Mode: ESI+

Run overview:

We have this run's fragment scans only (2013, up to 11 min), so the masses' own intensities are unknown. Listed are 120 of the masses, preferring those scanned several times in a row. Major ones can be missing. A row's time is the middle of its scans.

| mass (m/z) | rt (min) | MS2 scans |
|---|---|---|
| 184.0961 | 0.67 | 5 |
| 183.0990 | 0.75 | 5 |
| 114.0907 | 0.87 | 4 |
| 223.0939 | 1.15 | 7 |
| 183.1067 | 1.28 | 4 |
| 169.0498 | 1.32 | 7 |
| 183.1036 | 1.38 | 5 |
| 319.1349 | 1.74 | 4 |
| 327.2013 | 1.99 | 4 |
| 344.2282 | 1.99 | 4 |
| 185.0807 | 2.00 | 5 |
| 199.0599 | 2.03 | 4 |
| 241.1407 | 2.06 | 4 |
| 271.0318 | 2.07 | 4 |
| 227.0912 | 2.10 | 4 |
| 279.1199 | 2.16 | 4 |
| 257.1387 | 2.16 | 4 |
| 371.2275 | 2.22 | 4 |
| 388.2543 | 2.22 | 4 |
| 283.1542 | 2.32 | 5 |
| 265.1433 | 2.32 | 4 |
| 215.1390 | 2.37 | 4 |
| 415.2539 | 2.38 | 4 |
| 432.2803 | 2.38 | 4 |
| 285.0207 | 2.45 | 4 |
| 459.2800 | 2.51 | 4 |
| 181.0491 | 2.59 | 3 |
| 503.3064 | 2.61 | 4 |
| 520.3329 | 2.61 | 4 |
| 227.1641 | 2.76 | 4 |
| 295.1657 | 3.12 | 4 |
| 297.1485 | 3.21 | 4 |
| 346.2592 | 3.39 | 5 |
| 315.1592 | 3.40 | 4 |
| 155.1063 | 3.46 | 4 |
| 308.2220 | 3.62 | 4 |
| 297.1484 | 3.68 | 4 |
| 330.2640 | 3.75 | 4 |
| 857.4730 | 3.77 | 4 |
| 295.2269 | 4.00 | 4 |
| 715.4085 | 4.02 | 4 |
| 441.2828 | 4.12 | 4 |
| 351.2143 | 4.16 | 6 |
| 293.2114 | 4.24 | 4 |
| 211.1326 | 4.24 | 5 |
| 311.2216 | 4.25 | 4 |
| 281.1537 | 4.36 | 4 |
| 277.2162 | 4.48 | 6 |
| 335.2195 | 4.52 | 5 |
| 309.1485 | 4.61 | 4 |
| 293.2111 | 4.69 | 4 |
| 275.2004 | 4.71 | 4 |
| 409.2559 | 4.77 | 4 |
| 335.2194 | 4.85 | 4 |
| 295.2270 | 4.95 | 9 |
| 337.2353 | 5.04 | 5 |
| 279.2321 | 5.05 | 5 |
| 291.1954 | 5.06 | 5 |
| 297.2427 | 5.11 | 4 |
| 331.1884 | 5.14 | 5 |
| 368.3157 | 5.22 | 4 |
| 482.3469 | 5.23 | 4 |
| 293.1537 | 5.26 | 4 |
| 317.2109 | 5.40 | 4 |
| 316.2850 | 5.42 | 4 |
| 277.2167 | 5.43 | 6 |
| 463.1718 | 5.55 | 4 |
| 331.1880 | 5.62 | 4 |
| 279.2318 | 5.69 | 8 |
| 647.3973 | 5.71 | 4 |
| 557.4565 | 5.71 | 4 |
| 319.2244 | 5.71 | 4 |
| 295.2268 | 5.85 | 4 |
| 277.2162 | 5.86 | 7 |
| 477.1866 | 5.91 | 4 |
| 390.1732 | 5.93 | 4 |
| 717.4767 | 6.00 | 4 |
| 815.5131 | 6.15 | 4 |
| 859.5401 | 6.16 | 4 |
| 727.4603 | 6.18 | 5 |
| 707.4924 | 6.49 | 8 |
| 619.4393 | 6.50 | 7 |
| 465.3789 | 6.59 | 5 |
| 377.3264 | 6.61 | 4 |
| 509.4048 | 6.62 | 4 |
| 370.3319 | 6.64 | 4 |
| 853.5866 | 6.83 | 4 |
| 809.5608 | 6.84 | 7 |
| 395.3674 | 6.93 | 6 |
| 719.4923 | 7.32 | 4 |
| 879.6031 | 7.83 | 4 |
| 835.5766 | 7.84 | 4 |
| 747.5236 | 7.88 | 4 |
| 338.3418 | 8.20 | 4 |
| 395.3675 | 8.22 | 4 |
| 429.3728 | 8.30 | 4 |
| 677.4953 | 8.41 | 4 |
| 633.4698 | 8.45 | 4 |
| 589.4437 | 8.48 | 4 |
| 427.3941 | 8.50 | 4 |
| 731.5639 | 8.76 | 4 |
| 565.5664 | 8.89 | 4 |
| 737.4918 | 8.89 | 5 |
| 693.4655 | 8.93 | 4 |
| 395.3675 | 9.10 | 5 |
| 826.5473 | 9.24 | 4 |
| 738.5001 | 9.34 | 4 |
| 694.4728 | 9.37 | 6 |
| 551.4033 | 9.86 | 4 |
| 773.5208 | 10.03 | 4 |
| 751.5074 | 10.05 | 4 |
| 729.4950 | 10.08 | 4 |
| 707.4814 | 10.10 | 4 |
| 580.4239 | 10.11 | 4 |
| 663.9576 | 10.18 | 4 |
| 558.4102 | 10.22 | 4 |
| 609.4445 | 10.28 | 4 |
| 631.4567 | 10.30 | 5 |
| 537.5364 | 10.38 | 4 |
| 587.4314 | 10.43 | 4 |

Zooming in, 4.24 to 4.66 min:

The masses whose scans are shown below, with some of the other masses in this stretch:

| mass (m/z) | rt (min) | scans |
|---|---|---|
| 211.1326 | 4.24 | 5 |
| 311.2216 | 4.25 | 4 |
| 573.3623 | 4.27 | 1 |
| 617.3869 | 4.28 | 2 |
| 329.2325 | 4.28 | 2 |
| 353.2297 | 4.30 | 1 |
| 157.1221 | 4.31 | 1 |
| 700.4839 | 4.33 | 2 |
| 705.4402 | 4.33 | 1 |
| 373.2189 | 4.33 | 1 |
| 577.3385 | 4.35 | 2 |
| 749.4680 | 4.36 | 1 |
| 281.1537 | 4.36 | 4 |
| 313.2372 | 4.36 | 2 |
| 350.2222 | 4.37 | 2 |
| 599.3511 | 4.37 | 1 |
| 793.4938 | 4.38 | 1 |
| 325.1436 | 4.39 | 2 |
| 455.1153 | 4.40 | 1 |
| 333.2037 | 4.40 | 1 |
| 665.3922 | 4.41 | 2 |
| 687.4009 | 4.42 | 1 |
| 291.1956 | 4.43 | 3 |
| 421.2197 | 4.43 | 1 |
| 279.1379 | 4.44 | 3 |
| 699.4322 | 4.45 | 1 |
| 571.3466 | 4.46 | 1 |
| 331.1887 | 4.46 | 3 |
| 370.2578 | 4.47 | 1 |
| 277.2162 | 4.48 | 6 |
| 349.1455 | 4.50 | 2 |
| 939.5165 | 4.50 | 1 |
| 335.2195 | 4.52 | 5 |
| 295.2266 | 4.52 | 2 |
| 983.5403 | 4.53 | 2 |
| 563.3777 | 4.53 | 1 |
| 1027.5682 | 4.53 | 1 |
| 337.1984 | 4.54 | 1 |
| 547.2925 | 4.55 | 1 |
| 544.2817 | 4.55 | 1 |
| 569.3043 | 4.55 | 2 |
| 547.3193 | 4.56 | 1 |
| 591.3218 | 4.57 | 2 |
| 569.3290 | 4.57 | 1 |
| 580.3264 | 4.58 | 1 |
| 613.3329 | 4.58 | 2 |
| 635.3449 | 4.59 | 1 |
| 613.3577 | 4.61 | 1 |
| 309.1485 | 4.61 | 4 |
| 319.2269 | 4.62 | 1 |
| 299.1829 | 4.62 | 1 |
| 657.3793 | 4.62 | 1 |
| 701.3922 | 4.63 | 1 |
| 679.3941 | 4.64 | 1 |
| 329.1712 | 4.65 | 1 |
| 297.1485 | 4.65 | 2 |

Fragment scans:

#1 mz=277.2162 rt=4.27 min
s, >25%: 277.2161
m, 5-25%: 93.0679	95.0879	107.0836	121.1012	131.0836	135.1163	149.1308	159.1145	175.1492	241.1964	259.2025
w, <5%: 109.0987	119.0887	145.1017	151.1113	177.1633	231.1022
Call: Peaks explained: 177.1633 C13H21+, 151.1113 C10H15O+, 135.1163 C10H15+, 121.1012 C9H13+. Ion formula C18H29O2+; adduct and structure open.

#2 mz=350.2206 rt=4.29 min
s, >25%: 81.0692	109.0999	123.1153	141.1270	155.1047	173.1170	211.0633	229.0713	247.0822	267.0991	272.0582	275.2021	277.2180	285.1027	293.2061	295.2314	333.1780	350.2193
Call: Fragments with one fitting formula: 173.1170 C9H17O3+, 141.1270 C9H17O+, 81.0692 C6H9+. Formula: undetermined. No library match.

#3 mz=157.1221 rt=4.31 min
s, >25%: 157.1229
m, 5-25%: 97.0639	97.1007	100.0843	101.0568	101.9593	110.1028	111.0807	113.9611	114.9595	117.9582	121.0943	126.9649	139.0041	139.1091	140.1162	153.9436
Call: Precursor loses C2H6O to 111.0807, C2H4O2 to 97.1007. Ion formula C9H17O2+; adduct and structure open.

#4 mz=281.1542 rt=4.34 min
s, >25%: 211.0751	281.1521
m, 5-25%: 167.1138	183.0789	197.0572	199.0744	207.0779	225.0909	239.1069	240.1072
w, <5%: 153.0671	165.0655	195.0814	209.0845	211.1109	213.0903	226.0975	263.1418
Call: Precursor loses C4H8 to 225.0909. C19H21O2+; most likely C19H20O2 as [M+H]+. No structure assigned. A better scan would help confirm this. Estimated probability 0.87.
Possible structures (probability): Oc1ccc2cc1Oc1ccc(cc1)CCCC=CCC2 as [M+H]+ 41%; Acerogenin B, Oc1ccc2cc1Oc1ccc(cc1)CCCCC(O)CC2 as [M+H-H2O]+ 3%; other 56%

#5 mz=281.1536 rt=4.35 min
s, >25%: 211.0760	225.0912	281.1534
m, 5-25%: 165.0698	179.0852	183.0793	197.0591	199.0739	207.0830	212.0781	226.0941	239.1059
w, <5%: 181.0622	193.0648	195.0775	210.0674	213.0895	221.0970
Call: Precursor loses C4H8 to 225.0912. Ion formula C19H21O2+; adduct and structure open. A better scan would help confirm this.

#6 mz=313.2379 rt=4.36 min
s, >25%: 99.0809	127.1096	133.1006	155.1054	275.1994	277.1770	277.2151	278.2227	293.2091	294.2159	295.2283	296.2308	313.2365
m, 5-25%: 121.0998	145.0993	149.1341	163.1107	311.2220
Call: Precursor loses 2 H2O to 277.2151. Assigned product ions: 277.2151 C18H29O2+, 133.1006 C10H13+. Ion formula probably C18H33O4+.

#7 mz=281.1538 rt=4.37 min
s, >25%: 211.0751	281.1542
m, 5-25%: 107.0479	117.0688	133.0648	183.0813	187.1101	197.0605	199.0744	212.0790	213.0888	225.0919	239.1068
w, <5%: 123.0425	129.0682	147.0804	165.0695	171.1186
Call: Precursor loses C3H6 to 239.1068. Fragments with one fitting formula: 117.0688 C9H9+. Formula: undetermined. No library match.

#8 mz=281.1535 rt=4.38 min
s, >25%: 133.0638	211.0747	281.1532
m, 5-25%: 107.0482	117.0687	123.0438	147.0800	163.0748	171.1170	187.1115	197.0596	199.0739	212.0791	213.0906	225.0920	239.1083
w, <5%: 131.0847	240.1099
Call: Peaks explained: 211.0747 C14H11O2+, 199.0739 C13H11O2+, 133.0638 C9H9O+, 107.0482 C7H7O+. Ion formula probably C19H21O2+. Estimated probability 0.85.

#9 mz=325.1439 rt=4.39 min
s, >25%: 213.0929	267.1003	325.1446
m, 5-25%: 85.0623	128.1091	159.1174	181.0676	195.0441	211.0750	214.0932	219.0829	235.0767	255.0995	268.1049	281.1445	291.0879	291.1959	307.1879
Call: Formula: undetermined. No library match.

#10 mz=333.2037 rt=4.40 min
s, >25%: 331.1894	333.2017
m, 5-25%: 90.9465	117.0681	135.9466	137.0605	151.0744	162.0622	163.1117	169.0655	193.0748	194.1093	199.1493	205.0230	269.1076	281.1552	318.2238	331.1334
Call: Ion formula probably C18H30NaO4+. Another ion of the same compound would help confirm this.

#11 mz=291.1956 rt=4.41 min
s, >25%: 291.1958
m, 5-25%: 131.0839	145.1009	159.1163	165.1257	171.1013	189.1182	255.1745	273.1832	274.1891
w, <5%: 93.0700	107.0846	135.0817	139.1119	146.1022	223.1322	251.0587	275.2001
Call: Precursor loses H2O to 273.1832, 2 H2O to 255.1745, C5H8 to 223.1322. Ion formula C18H27O3+; adduct and structure open.

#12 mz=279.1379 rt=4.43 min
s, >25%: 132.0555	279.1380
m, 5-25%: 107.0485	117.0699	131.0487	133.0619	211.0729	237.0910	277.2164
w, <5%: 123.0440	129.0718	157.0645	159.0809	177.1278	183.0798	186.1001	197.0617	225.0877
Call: Precursor loses C3H6 to 237.0910. Ion formula probably C19H19O2+. A better scan would help confirm this. Estimated probability 0.90.

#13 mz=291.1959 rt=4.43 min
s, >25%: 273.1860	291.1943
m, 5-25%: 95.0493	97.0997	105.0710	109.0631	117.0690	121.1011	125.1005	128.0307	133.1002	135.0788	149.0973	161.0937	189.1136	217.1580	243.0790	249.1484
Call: Precursor loses C3H6 to 249.1484. Ion formula C18H27O3+; adduct and structure open. A better scan would help confirm this.

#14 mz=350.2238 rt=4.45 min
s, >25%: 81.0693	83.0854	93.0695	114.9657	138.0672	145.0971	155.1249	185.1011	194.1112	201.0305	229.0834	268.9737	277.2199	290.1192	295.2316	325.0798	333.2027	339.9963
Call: Fragments with one fitting formula: 93.0695 C7H9+, 83.0854 C6H11+, 81.0693 C6H9+. Formula: undetermined. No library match.

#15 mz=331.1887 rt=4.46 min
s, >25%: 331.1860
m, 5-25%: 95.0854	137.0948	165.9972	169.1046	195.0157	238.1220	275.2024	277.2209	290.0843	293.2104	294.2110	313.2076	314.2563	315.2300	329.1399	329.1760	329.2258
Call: Ion formula probably C18H28NaO4+. Another ion of the same compound would help confirm this.

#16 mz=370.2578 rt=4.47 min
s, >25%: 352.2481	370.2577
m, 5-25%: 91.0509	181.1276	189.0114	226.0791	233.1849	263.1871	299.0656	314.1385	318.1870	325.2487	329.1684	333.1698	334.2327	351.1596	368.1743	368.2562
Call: Tentative formulas, best first: C20H36NO5+, score 0.22. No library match.

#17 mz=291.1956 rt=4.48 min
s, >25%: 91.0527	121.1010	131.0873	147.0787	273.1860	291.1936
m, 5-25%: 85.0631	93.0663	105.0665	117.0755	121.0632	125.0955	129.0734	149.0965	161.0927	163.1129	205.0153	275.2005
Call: Peaks explained: 125.0955 C8H13O+, 121.1010 C9H13+. Ion formula C18H27O3+; adduct and structure open. Some main peaks are unassigned, so the spectrum may be mixed.

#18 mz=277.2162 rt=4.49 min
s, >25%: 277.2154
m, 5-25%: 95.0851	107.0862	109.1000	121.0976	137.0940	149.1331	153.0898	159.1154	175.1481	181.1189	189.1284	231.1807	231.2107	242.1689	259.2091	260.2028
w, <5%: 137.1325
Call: Precursor loses CH2O2 to 231.2107. Fragment formulas: 109.1000 C8H13+, 95.0851 C7H11+. Ion formula C18H29O2+; adduct and structure open.

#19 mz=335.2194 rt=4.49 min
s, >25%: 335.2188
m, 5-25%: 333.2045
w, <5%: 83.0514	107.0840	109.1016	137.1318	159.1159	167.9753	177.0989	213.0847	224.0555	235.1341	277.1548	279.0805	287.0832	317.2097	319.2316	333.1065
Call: Ion formula probably C18H32NaO4+. A better scan would help confirm this.

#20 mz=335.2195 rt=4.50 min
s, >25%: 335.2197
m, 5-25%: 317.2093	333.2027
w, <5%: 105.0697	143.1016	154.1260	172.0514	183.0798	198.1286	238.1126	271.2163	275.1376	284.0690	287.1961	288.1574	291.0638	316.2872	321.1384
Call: Assigned ions: 287.1961 C17H28NaO2+, 105.0697 C8H9+. Ion formula probably C18H32NaO4+.

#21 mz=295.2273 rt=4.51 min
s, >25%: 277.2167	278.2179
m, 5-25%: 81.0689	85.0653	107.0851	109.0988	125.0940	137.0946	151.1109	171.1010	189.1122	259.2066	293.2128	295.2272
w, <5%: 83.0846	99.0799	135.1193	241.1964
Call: Precursor loses H2O to 277.2167. Peaks explained: 151.1109 C10H15O+, 137.0946 C9H13O+, 85.0653 C5H9O+. Ion formula C18H31O3+; adduct and structure open.

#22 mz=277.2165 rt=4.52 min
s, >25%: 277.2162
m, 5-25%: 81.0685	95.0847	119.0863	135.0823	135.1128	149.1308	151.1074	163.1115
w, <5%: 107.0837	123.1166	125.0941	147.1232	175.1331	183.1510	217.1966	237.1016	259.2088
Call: Ion formula C18H29O2+; adduct and structure open.

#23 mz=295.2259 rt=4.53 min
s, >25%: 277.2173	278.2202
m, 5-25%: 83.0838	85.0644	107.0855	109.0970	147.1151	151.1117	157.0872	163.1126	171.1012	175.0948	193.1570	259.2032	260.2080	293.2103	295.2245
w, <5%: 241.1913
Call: Precursor loses 2 H2O to 259.2032. Peaks explained: 193.1570 C13H21O+, 171.1012 C9H15O3+, 151.1117 C10H15O+, 107.0855 C8H11+. Ion formula probably C18H31O3+.

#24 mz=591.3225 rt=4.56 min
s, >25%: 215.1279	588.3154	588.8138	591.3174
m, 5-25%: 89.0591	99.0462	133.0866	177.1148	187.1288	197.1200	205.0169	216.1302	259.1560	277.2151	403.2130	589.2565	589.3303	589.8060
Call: Fragments with one fitting formula: 89.0591 C4H9O2+. Formula: undetermined. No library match.

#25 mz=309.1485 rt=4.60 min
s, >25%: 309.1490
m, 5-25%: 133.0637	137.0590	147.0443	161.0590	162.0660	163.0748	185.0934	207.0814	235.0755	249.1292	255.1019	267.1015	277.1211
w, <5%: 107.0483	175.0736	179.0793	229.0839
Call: Precursor loses CH4O to 277.1211, C3H6 to 267.1015. Formula: undetermined. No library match.

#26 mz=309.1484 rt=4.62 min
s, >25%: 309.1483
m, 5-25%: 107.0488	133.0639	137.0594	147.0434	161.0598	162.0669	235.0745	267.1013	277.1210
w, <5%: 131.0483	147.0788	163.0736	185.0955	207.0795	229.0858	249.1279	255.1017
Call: Fragment formulas: 235.0745 C16H11O2+, 161.0598 C10H9O2+, 137.0594 C8H9O2+. C20H21O3+; most likely C20H20O3 as [M+H]+. No structure assigned. Estimated probability 0.90.

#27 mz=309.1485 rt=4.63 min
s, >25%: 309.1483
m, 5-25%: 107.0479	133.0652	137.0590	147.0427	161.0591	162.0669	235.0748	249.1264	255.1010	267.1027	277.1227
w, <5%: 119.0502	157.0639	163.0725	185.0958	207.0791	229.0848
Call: Fragments: 235.0748 C16H11O2+, 137.0590 C8H9O2+. C20H21O3+; most likely C20H20O3 as [M+H]+. No structure assigned. Estimated probability 0.90.

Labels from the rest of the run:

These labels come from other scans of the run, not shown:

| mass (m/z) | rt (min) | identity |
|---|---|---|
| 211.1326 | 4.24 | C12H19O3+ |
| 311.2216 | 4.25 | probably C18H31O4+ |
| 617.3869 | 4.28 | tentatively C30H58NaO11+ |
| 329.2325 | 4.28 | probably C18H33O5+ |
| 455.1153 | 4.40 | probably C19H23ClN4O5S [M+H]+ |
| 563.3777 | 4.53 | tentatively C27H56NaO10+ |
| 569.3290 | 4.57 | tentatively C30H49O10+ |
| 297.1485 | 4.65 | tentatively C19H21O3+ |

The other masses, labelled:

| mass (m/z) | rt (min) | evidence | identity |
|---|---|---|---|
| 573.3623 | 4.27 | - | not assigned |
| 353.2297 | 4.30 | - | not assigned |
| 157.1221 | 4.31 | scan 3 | probably C9H17O2+ |
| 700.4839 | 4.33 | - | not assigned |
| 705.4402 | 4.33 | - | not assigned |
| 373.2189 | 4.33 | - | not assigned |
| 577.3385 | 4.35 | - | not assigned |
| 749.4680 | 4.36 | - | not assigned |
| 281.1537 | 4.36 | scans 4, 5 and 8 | probably C19H20O2 [M+H]+ |
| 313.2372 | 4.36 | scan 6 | tentatively C18H33O4+ |
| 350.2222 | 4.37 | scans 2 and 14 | not assigned |
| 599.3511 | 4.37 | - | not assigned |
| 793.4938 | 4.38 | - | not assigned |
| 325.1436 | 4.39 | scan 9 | not assigned |
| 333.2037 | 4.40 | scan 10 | tentatively C18H30NaO4+ |
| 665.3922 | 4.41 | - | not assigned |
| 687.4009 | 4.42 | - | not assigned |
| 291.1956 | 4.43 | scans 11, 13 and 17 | probably C18H27O3+ |
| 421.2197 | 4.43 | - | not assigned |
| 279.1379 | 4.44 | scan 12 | tentatively C19H19O2+ |
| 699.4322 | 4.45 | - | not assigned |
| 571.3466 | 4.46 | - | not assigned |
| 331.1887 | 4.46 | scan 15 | tentatively C18H28NaO4+ |
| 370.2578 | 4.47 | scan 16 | not assigned |
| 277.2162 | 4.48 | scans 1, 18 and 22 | probably C18H29O2+ |
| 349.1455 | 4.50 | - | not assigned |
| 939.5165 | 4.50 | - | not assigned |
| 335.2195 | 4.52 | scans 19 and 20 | tentatively C18H32NaO4+ |
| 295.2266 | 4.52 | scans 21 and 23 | probably C18H31O3+ |
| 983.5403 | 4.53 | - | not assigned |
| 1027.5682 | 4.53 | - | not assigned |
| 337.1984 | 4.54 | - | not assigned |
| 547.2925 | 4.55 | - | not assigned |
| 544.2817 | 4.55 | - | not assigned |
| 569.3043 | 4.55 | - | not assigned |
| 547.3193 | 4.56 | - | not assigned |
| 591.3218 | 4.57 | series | probably an ethoxylated polymer, in a series with steps of C2H4O |
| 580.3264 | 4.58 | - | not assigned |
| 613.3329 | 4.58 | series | probably an ethoxylated polymer, in a series with steps of C2H4O |
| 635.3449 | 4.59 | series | probably an ethoxylated polymer, in a series with steps of C2H4O |
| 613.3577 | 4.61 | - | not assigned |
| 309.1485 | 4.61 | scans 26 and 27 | probably C20H20O3 [M+H]+ |
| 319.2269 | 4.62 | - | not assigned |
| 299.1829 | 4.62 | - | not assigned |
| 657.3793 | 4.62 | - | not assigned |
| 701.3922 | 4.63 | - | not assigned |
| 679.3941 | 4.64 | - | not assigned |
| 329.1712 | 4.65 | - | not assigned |